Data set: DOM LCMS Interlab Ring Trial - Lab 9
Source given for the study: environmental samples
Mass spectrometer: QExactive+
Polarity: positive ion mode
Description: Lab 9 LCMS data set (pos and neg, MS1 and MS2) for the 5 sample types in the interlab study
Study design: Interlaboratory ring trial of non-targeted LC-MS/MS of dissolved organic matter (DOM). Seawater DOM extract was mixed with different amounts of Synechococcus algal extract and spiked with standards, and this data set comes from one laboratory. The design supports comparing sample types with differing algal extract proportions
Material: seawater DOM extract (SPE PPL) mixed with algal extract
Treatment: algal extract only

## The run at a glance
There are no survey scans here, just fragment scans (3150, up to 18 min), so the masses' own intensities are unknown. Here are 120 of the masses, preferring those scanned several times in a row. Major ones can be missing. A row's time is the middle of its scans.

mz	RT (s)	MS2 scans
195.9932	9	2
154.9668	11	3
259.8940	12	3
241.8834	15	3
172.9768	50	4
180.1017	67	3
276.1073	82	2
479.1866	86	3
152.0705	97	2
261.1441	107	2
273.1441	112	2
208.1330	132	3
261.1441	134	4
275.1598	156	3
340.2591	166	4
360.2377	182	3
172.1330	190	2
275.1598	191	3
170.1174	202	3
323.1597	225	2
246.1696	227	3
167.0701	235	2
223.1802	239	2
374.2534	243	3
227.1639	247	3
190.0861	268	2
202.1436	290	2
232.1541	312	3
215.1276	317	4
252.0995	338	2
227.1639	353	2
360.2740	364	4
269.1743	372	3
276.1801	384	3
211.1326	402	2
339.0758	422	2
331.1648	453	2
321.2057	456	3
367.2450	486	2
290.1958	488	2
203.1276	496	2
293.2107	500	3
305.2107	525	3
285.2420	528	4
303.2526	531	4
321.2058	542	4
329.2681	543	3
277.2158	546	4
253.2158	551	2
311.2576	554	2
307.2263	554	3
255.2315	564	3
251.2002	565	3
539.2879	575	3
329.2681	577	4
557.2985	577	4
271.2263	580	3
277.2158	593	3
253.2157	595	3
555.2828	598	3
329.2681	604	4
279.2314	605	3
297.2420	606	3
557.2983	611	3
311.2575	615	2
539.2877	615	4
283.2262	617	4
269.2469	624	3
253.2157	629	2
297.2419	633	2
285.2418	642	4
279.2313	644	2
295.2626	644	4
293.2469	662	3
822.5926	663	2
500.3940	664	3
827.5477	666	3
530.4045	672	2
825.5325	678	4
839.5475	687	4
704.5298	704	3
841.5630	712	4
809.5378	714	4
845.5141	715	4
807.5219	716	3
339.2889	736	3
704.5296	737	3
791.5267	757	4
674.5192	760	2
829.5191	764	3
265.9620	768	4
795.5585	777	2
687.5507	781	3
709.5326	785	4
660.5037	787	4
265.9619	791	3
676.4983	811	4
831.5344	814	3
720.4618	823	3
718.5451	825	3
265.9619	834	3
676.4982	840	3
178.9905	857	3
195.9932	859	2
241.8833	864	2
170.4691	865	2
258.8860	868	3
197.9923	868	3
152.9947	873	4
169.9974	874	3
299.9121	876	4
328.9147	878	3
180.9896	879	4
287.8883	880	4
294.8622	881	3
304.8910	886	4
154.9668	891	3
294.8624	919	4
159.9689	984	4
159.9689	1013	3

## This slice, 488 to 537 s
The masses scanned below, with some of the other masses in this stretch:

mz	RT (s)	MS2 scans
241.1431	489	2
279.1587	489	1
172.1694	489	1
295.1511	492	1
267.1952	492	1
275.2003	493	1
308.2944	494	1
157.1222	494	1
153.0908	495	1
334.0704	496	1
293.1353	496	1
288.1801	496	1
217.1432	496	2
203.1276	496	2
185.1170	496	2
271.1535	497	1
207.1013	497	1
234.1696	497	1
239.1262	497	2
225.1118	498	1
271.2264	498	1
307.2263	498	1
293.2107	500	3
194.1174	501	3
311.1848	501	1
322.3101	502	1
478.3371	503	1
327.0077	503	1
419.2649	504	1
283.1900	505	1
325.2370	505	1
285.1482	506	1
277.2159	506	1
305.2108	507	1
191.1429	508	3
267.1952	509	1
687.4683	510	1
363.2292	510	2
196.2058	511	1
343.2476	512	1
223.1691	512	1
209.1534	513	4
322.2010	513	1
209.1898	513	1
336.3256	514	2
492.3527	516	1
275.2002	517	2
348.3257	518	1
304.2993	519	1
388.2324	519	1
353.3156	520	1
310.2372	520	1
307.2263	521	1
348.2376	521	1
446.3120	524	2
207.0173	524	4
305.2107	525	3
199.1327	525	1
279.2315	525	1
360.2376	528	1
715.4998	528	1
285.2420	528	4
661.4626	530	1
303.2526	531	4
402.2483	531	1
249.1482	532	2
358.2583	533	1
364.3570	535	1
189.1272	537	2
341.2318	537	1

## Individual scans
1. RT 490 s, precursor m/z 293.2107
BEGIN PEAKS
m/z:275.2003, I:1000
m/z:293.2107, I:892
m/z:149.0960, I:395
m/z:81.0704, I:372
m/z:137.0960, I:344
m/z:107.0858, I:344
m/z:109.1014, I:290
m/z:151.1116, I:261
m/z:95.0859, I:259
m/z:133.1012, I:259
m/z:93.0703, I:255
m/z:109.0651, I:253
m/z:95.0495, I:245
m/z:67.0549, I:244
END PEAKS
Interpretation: Ion formula C18H29O3+; adduct and structure open.
Assigned peaks: 67.0549 C5H7+; 81.0704 C6H9+; 93.0703 C7H9+; 95.0495 C6H7O+; 95.0859 C7H11+; 107.0858 C8H11+; 109.0651 C7H9O+; 109.1014 C8H13+; 133.1012 C10H13+; 137.0960 C9H13O+; 149.0960 C10H13O+; 151.1116 C10H15O+; 275.2003 C18H27O2+; 293.2107 C18H29O3+ precursor

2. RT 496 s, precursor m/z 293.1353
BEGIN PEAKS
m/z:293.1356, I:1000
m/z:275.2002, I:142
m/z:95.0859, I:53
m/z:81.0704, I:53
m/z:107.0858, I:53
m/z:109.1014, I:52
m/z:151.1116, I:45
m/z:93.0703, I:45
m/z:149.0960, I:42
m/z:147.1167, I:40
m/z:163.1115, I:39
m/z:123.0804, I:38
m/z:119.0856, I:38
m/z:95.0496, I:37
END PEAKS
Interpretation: Ion formula C14H22NaO5+; adduct and structure open. This ion alone may not settle the call.
Assigned peaks: 81.0704 C6H9+; 93.0703 C7H9+; 95.0496 C6H7O+; 95.0859 C7H11+; 107.0858 C8H11+; 109.1014 C8H13+; 119.0856 C9H11+; 123.0804 C8H11O+; 147.1167 C11H15+; 149.0960 C10H13O+; 151.1116 C10H15O+; 163.1115 C11H15O+; 293.1356 C14H22NaO5+ precursor

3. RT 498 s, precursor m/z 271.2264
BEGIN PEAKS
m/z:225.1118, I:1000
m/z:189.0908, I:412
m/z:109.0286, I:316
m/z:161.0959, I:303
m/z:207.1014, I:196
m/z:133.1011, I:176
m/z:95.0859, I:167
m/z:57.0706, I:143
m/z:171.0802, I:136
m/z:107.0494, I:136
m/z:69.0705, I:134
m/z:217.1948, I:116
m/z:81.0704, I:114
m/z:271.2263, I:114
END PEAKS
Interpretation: Best ion formula, uncertain: C16H31O3+. This spectrum alone may not be enough to confirm it. Some main peaks are unassigned, so the spectrum may be mixed.

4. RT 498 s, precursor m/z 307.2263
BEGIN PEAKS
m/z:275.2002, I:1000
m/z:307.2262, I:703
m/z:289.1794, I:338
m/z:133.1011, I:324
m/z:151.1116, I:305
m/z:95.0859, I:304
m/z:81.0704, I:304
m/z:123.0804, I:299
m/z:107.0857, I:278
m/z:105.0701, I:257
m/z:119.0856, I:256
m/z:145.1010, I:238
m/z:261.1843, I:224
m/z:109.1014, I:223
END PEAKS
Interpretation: Best ion formula, uncertain: C19H31O3+. This spectrum alone may not be enough to confirm it.
Assigned peaks: 81.0704 C6H9+; 95.0859 C7H11+; 105.0701 C8H9+; 107.0857 C8H11+; 109.1014 C8H13+; 119.0856 C9H11+; 123.0804 C8H11O+; 133.1011 C10H13+; 145.1010 C11H13+; 151.1116 C10H15O+; 275.2002 C18H27O2+; 307.2262 C19H31O3+ precursor

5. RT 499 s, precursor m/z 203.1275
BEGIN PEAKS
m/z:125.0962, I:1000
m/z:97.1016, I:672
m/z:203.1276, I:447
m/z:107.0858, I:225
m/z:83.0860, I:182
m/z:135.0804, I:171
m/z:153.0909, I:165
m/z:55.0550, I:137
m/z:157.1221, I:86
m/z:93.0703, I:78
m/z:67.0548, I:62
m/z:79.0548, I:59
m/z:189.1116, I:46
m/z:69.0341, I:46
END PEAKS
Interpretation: Ion formula C10H19O4+; adduct and structure open. Possibly formed in the source.
Assigned peaks: 55.0550 C4H7+; 67.0548 C5H7+; 69.0341 C4H5O+; 79.0548 C6H7+; 83.0860 C6H11+; 93.0703 C7H9+; 97.1016 C7H13+; 107.0858 C8H11+; 125.0962 C8H13O+; 135.0804 C9H11O+; 153.0909 C9H13O2+; 157.1221 C9H17O2+; 189.1116 C9H17O4+; 203.1276 C10H19O4+ precursor

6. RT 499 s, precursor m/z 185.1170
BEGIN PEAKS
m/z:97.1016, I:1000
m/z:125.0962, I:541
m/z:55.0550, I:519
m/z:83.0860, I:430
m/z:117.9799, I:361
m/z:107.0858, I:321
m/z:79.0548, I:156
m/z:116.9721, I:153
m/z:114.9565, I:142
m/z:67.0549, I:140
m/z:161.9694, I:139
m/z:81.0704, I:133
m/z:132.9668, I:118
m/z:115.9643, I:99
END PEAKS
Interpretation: Ion formula C10H17O3+; adduct and structure open.
Assigned peaks: 55.0550 C4H7+; 67.0549 C5H7+; 79.0548 C6H7+; 81.0704 C6H9+; 83.0860 C6H11+; 97.1016 C7H13+; 107.0858 C8H11+; 125.0962 C8H13O+
Possible structures for C10H18O4 [M+H-H2O]+ (probability): COC(=O)CCCCCCCC(=O)O (16%); Sebacic acid, O=C(O)CCCCCCCCC(=O)O (4%); something else (80%)

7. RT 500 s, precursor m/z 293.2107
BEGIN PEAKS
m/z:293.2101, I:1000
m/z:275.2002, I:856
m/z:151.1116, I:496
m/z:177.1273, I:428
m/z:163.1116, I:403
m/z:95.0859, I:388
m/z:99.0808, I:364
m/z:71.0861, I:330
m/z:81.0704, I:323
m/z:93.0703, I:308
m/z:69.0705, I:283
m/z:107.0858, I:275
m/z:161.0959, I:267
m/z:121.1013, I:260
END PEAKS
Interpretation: Ion formula C18H29O3+; adduct and structure open.
Assigned peaks: 69.0705 C5H9+; 71.0861 C5H11+; 81.0704 C6H9+; 93.0703 C7H9+; 95.0859 C7H11+; 99.0808 C6H11O+; 107.0858 C8H11+; 121.1013 C9H13+; 151.1116 C10H15O+; 161.0959 C11H13O+; 163.1116 C11H15O+; 177.1273 C12H17O+; 275.2002 C18H27O2+; 293.2101 C18H29O3+ precursor

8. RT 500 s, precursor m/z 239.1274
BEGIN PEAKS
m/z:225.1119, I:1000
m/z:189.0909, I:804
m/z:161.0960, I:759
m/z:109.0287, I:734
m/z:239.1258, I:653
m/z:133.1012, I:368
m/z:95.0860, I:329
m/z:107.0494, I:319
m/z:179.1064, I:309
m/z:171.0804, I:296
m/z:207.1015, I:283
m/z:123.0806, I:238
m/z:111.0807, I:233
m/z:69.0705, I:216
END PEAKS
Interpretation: Mass differences fit CH4O to 207.1015, C2H4O2 to 179.1064. Tentative formulas, best first: C13H19O4+ 0.86. Top candidate: [M+H]+ of C13H18O4. Under C13H19O4+: peaks explained: 225.1119 C12H17O4+, 207.1015 C12H15O3+, 189.0909 C12H13O2+, 179.1064 C11H15O2+, 171.0804 C12H11O+, 161.0960 C11H13O+, 133.1012 C10H13+, 123.0806 C8H11O+, 111.0807 C7H11O+, 109.0287 C6H5O2+, 107.0494 C7H7O+, 95.0860 C7H11+, 69.0705 C5H9+. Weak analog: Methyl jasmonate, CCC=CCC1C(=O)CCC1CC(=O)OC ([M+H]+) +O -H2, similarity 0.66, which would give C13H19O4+.

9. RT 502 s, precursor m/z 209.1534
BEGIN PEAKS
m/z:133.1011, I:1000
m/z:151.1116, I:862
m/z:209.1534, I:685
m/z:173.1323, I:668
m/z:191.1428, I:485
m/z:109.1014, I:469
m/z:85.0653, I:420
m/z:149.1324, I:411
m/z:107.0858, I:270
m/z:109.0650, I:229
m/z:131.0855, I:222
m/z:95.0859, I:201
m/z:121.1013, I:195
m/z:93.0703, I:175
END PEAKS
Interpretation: Ion formula C13H21O2+; adduct and structure open.
Assigned peaks: 85.0653 C5H9O+; 93.0703 C7H9+; 95.0859 C7H11+; 107.0858 C8H11+; 109.0650 C7H9O+; 109.1014 C8H13+; 121.1013 C9H13+; 131.0855 C10H11+; 133.1011 C10H13+; 149.1324 C11H17+; 151.1116 C10H15O+; 173.1323 C13H17+; 191.1428 C13H19O+; 209.1534 C13H21O2+ precursor

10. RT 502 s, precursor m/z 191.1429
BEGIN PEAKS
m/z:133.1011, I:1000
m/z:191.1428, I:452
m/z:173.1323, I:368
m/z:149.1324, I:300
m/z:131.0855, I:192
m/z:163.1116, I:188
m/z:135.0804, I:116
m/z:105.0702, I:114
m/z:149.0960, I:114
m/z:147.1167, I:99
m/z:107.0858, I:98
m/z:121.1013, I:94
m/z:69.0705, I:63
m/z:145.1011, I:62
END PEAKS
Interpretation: Ion formula C13H19O+; adduct and structure open.
Assigned peaks: 69.0705 C5H9+; 105.0702 C8H9+; 107.0858 C8H11+; 121.1013 C9H13+; 131.0855 C10H11+; 133.1011 C10H13+; 135.0804 C9H11O+; 145.1011 C11H13+; 147.1167 C11H15+; 149.0960 C10H13O+; 149.1324 C11H17+; 163.1116 C11H15O+; 173.1323 C13H17+; 191.1428 C13H19O+ precursor

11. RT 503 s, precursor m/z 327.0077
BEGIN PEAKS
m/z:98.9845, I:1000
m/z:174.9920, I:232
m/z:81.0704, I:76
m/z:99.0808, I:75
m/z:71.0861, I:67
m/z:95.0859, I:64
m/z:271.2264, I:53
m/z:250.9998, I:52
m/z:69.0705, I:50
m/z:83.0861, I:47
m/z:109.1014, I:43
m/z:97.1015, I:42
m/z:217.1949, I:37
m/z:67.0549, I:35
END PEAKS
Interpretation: Likely formula C9H18Cl3O4P ([M+H]+, ion C9H19Cl3O4P+).

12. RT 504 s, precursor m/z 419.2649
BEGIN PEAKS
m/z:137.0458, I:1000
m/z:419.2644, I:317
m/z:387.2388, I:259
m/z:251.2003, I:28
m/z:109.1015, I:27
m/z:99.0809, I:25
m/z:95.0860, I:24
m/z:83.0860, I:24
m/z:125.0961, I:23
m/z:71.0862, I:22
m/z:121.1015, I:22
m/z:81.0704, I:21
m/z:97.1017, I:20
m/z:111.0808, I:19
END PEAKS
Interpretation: Likely formula C22H34N4O4 ([M+H]+, ion C22H35N4O4+).
Assigned peaks: 137.0458 C5H5N4O+; 387.2388 C21H31N4O3+; 419.2644 C22H35N4O4+ precursor

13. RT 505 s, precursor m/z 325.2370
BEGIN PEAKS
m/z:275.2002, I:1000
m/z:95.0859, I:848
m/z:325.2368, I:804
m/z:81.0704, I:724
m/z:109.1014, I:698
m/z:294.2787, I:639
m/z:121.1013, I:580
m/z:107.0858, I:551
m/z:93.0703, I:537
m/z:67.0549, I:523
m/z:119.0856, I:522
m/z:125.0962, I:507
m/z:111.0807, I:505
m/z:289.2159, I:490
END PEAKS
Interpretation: Likely formula C19H32O4 ([M+H]+, ion C19H33O4+).
Assigned peaks: 67.0549 C5H7+; 81.0704 C6H9+; 93.0703 C7H9+; 95.0859 C7H11+; 107.0858 C8H11+; 109.1014 C8H13+; 111.0807 C7H11O+; 119.0856 C9H11+; 121.1013 C9H13+; 125.0962 C8H13O+; 275.2002 C18H27O2+; 289.2159 C19H29O2+; 325.2368 C19H33O4+ precursor

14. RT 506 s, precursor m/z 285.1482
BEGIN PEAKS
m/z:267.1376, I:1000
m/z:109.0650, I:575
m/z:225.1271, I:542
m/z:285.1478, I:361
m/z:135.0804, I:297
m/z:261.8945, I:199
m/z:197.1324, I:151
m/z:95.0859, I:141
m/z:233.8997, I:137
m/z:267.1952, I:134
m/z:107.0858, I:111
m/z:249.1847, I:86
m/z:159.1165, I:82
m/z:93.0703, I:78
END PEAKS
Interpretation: Ion formula C18H21O3+; adduct and structure open.
Assigned peaks: 93.0703 C7H9+; 95.0859 C7H11+; 107.0858 C8H11+; 109.0650 C7H9O+; 135.0804 C9H11O+; 159.1165 C12H15+; 197.1324 C15H17+; 225.1271 C16H17O+; 267.1376 C18H19O2+; 285.1478 C18H21O3+ precursor

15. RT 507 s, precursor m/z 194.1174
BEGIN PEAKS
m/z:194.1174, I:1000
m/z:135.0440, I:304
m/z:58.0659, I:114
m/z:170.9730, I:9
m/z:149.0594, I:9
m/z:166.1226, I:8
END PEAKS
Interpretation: [M]+ of C11H16NO2; a weak lead is (4-carboxyphenyl)methyl-trimethylazanium, C[N+](C)(C)Cc1ccc(C(=O)O)cc1 or something close to it.
Assigned peaks: 58.0659 C3H8N+; 135.0440 C8H7O2+; 194.1174 C11H16NO2+ precursor
Possible structures for C11H16NO2 [M]+ (probability): (4-carboxyphenyl)methyl-trimethylazanium, C[N+](C)(C)Cc1ccc(C(=O)O)cc1 (35%); (3-carboxyphenyl)methyl-trimethylazanium, C[N+](C)(C)Cc1cccc(C(=O)O)c1 (6%); something else (59%)

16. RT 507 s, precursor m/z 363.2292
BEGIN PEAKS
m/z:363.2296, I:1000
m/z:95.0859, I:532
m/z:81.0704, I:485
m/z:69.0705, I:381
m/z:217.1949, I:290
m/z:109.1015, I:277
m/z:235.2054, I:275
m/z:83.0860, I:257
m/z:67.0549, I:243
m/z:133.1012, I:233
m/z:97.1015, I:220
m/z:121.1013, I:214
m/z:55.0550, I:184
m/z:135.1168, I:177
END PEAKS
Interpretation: Fragments with one fitting formula: 135.1168 C10H15+, 133.1012 C10H13+, 121.1013 C9H13+, 109.1015 C8H13+, 97.1015 C7H13+, 95.0859 C7H11+, 83.0860 C6H11+, 81.0704 C6H9+.

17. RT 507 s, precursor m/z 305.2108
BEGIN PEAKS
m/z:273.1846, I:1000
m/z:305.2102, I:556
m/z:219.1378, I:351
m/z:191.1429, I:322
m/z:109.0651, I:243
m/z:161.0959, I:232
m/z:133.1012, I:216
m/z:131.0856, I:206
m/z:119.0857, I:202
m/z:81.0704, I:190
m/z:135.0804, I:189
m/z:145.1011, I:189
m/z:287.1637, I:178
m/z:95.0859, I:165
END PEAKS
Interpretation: Ion formula C19H29O3+; adduct and structure open.
Assigned peaks: 81.0704 C6H9+; 95.0859 C7H11+; 109.0651 C7H9O+; 119.0857 C9H11+; 131.0856 C10H11+; 133.1012 C10H13+; 135.0804 C9H11O+; 145.1011 C11H13+; 161.0959 C11H13O+; 191.1429 C13H19O+; 219.1378 C14H19O2+; 273.1846 C18H25O2+; 305.2102 C19H29O3+ precursor

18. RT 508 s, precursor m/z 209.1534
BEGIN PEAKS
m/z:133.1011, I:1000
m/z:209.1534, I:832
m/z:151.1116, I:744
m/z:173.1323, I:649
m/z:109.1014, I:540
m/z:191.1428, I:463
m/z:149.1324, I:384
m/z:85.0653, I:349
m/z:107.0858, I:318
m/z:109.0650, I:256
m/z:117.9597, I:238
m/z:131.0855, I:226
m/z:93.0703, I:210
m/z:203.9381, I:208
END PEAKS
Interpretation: Ion formula C13H21O2+; adduct and structure open.
Assigned peaks: 85.0653 C5H9O+; 93.0703 C7H9+; 107.0858 C8H11+; 109.0650 C7H9O+; 109.1014 C8H13+; 131.0855 C10H11+; 133.1011 C10H13+; 149.1324 C11H17+; 151.1116 C10H15O+; 173.1323 C13H17+; 191.1428 C13H19O+; 209.1534 C13H21O2+ precursor

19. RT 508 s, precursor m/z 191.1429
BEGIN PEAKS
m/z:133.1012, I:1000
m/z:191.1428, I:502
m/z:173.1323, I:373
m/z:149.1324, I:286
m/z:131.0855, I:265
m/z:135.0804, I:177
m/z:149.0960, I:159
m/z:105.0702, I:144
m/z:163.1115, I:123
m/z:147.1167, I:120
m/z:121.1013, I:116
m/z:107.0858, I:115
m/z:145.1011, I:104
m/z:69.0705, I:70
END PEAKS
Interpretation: Ion formula C13H19O+; adduct and structure open.
Assigned peaks: 69.0705 C5H9+; 105.0702 C8H9+; 107.0858 C8H11+; 121.1013 C9H13+; 131.0855 C10H11+; 133.1012 C10H13+; 135.0804 C9H11O+; 145.1011 C11H13+; 147.1167 C11H15+; 149.0960 C10H13O+; 149.1324 C11H17+; 163.1115 C11H15O+; 173.1323 C13H17+; 191.1428 C13H19O+ precursor

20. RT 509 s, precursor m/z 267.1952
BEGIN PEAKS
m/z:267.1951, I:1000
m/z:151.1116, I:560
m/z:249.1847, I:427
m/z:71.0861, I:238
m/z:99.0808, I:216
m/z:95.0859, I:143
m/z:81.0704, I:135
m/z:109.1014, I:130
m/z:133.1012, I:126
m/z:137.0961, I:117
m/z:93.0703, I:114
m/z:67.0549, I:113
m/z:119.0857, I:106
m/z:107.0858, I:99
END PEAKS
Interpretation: Ion formula C16H27O3+; adduct and structure open.
Assigned peaks: 67.0549 C5H7+; 71.0861 C5H11+; 81.0704 C6H9+; 93.0703 C7H9+; 95.0859 C7H11+; 99.0808 C6H11O+; 107.0858 C8H11+; 109.1014 C8H13+; 119.0857 C9H11+; 133.1012 C10H13+; 137.0961 C9H13O+; 151.1116 C10H15O+; 249.1847 C16H25O2+; 267.1951 C16H27O3+ precursor

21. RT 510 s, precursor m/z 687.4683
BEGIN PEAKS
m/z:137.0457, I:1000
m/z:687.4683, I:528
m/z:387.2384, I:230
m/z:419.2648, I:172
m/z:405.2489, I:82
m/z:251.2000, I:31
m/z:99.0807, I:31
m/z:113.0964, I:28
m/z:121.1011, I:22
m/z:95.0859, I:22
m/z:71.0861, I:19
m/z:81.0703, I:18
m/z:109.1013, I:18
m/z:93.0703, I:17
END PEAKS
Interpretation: Fragments with one fitting formula: 137.0457 C5H5N4O+. Tentative formulas, best first: C38H63N4O7+ 0.15.

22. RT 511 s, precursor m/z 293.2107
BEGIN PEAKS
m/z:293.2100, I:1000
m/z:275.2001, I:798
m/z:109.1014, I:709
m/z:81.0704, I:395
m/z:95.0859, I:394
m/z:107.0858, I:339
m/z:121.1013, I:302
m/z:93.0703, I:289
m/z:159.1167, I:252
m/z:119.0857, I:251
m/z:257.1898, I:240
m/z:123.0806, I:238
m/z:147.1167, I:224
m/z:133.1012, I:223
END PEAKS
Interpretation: Ion formula C18H29O3+; adduct and structure open. Class: Fatty Acyls.
Assigned peaks: 81.0704 C6H9+; 93.0703 C7H9+; 95.0859 C7H11+; 107.0858 C8H11+; 109.1014 C8H13+; 119.0857 C9H11+; 121.1013 C9H13+; 123.0806 C8H11O+; 133.1012 C10H13+; 147.1167 C11H15+; 159.1167 C12H15+; 257.1898 C18H25O+; 275.2001 C18H27O2+; 293.2100 C18H29O3+ precursor

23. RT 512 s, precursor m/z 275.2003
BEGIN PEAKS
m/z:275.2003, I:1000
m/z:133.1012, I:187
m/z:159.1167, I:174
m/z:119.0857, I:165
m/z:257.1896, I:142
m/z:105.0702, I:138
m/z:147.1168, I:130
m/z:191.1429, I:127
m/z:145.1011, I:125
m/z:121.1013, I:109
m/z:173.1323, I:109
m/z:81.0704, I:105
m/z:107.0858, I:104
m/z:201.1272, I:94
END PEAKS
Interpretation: Ion formula C18H27O2+; adduct and structure open. Class: Fatty Acyls.
Assigned peaks: 81.0704 C6H9+; 105.0702 C8H9+; 107.0858 C8H11+; 119.0857 C9H11+; 121.1013 C9H13+; 133.1012 C10H13+; 145.1011 C11H13+; 147.1168 C11H15+; 159.1167 C12H15+; 173.1323 C13H17+; 191.1429 C13H19O+; 201.1272 C14H17O+; 257.1896 C18H25O+; 275.2003 C18H27O2+ precursor

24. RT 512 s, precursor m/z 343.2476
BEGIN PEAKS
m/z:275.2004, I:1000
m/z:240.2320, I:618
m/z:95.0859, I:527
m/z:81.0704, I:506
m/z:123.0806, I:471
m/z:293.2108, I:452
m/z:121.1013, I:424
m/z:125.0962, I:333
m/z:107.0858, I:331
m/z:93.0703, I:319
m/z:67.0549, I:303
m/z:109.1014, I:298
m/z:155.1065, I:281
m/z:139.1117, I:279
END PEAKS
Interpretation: Likely formula C19H34O5 ([M+H]+, ion C19H35O5+).
Assigned peaks: 67.0549 C5H7+; 81.0704 C6H9+; 93.0703 C7H9+; 95.0859 C7H11+; 107.0858 C8H11+; 109.1014 C8H13+; 121.1013 C9H13+; 123.0806 C8H11O+; 125.0962 C8H13O+; 139.1117 C9H15O+; 155.1065 C9H15O2+; 275.2004 C18H27O2+; 293.2108 C18H29O3+

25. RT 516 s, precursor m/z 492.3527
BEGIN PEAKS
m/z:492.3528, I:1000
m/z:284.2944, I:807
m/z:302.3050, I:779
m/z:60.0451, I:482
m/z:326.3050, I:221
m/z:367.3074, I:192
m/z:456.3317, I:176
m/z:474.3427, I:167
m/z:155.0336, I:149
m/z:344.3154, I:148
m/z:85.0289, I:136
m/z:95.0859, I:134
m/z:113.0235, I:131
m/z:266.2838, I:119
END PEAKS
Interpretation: Likely formula C25H49NO8 ([M+H]+, ion C25H50NO8+).
Assigned peaks: 60.0451 C2H6NO+; 85.0289 C4H5O2+; 95.0859 C7H11+; 113.0235 C5H5O3+; 155.0336 C7H7O4+; 266.2838 C18H36N+; 284.2944 C18H38NO+; 302.3050 C18H40NO2+; 326.3050 C20H40NO2+; 456.3317 C25H46NO6+; 474.3427 C25H48NO7+; 492.3528 C25H50NO8+ precursor

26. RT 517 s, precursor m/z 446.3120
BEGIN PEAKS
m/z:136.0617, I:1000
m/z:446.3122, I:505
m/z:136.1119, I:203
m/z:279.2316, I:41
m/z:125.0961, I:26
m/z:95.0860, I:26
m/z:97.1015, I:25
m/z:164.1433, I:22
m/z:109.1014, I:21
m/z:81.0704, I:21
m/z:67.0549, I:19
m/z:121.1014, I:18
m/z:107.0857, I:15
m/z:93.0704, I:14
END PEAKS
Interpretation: Best ion formula, uncertain: C24H40N5O3+.
Assigned peaks: 136.0617 C5H6N5+; 136.1119 C9H14N+; 279.2316 C18H31O2+; 446.3122 C24H40N5O3+ precursor
Possible structures for C24H39N5O3 [M+H]+ (probability): COC(=O)CCCCCCCCCCCCCCCCC(=O)Nc1ncnc2nc[nH]c12 (in silico) (11%); something else (89%)

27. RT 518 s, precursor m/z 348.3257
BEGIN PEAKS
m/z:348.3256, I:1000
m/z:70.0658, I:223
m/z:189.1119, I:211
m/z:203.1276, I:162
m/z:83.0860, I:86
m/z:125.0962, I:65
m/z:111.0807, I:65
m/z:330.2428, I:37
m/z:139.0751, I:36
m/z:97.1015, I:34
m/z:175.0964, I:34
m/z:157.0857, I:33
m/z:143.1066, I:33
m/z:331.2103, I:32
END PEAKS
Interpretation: Best ion formula, uncertain: C23H42NO+.

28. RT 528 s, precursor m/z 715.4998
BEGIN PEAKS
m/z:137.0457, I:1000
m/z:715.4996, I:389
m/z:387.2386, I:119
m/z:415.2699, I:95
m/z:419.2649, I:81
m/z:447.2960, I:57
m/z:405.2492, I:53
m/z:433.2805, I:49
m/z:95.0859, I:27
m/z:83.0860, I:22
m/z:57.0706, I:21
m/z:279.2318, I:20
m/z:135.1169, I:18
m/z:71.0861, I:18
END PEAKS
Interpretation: Fragments with one fitting formula: 137.0457 C5H5N4O+. Tentative formulas, best first: C40H67N4O7+ 0.08.

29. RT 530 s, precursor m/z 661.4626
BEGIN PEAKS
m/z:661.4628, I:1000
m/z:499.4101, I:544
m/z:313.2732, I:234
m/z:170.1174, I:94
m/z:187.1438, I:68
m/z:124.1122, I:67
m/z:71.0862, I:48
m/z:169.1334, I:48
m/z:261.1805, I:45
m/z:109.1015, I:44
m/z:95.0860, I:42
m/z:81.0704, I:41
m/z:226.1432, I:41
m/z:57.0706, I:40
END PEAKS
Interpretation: Fragments with one fitting formula: 170.1174 C9H16NO2+, 169.1334 C9H17N2O+, 124.1122 C8H14N+, 109.1015 C8H13+, 95.0860 C7H11+, 81.0704 C6H9+.

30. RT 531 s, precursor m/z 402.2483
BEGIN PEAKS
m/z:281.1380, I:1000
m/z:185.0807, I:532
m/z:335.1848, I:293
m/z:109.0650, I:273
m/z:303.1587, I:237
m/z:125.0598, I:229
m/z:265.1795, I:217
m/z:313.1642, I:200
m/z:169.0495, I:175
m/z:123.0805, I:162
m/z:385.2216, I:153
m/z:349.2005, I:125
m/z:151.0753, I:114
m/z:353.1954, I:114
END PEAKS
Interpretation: Likely formula C20H32O7 ([M+NH4]+, ion C20H36NO7+).
Assigned peaks: 109.0650 C7H9O+; 123.0805 C8H11O+; 125.0598 C7H9O2+; 151.0753 C9H11O2+; 169.0495 C8H9O4+; 185.0807 C9H13O4+; 265.1795 C16H25O3+; 303.1587 C18H23O4+; 313.1642 C16H25O6+; 349.2005 C20H29O5+; 353.1954 C19H29O6+; 385.2216 C20H33O7+

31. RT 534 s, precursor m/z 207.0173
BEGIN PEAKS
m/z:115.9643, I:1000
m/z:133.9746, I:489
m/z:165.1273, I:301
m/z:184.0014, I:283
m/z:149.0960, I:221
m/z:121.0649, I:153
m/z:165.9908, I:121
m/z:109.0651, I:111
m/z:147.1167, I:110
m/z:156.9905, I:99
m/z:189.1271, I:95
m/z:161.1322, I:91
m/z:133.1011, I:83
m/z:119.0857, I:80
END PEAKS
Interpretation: No confident match or formula.

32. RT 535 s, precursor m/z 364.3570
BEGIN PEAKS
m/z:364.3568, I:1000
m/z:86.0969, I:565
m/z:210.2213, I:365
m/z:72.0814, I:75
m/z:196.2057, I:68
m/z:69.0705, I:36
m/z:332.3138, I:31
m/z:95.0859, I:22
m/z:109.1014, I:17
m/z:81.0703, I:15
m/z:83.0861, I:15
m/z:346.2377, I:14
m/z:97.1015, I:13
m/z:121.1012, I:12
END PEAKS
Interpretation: Best ion formula, uncertain: C24H46NO+.
Assigned peaks: 69.0705 C5H9+; 72.0814 C4H10N+; 86.0969 C5H12N+; 196.2057 C13H26N+; 210.2213 C14H28N+; 364.3568 C24H46NO+ precursor

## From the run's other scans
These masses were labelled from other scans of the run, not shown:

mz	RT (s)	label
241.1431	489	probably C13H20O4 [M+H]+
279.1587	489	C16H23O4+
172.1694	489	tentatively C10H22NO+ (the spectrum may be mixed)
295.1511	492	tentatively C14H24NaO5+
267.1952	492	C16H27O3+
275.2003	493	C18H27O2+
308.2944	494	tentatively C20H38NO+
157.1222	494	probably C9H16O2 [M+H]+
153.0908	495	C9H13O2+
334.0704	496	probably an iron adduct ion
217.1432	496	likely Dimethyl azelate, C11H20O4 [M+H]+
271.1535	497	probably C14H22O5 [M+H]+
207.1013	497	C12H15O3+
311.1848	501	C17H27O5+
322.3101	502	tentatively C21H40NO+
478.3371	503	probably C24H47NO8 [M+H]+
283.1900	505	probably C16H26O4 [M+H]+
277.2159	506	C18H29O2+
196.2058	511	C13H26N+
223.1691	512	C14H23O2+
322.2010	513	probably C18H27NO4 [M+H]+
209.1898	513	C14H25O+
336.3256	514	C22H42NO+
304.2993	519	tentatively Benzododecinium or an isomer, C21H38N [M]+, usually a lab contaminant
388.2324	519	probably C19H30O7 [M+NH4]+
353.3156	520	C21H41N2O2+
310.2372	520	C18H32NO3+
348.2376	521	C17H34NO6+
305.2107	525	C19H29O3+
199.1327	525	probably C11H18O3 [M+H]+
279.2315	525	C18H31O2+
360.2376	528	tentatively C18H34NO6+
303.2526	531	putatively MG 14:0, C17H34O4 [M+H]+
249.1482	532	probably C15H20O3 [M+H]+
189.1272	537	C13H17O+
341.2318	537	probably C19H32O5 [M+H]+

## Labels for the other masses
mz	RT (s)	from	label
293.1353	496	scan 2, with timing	probably [M+Na]+ of the molecule that gives 271.1535 (C14H22O5)
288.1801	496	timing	probably [M+NH4]+ of the molecule that gives 271.1535 (C14H22O5)
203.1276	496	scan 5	C10H19O4+
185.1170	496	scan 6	C10H17O3+
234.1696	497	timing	probably [M+NH4]+ of the molecule that gives 217.1432 (likely Dimethyl azelate)
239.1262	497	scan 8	no label
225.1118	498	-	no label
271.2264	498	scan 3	tentatively C16H31O3+ (the spectrum may be mixed)
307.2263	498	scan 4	tentatively C19H31O3+
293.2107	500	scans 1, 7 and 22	C18H29O3+
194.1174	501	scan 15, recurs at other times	tentatively (4-carboxyphenyl)methyl-trimethylazanium or an isomer, C11H16NO2 [M]+, usually a lab contaminant (perhaps background, or a peak's tail)
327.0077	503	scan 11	probably C9H18Cl3O4P [M+H]+
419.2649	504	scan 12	probably C22H34N4O4 [M+H]+
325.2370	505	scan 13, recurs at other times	probably C19H32O4 [M+H]+ (perhaps background, or a peak's tail)
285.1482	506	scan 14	C18H21O3+
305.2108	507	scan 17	C19H29O3+
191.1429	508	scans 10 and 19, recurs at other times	C13H19O+ (perhaps background, or a peak's tail)
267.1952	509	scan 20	C16H27O3+
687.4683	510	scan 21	no label
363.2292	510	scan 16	no label
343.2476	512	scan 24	probably C19H34O5 [M+H]+
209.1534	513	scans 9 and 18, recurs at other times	C13H21O2+ (perhaps background, or a peak's tail)
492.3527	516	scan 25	probably C25H49NO8 [M+H]+
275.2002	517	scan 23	C18H27O2+
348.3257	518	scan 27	tentatively C23H42NO+
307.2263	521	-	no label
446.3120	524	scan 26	tentatively C24H40N5O3+
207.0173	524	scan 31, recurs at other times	no label (perhaps background, or a peak's tail)
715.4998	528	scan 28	no label
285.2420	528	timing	probably [M+H-H2O]+ of the molecule that gives 303.2526 (putatively MG 14:0)
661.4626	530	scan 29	no label
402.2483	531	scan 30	probably C20H32O7 [M+NH4]+
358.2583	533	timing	probably [M+NH4]+ of the molecule that gives 341.2318 (C19H32O5)
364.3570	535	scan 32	tentatively C24H46NO+

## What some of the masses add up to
- At 496 s, 2 masses probably come from one molecule, likely Dimethyl azelate (C11H20O4): 217.1432 [M+H]+ and 234.1696 [M+NH4]+.
- At 497 s, 3 masses probably come from one molecule, C14H22O5: 271.1535 [M+H]+, 293.1353 [M+Na]+ and 288.1801 [M+NH4]+.
- At 531 s, 2 masses probably come from one molecule, putatively MG 14:0 (C17H34O4): 303.2526 [M+H]+ and 285.2420 [M+H-H2O]+.
- At 537 s, 2 masses probably come from one molecule, C19H32O5: 341.2318 [M+H]+ and 358.2583 [M+NH4]+.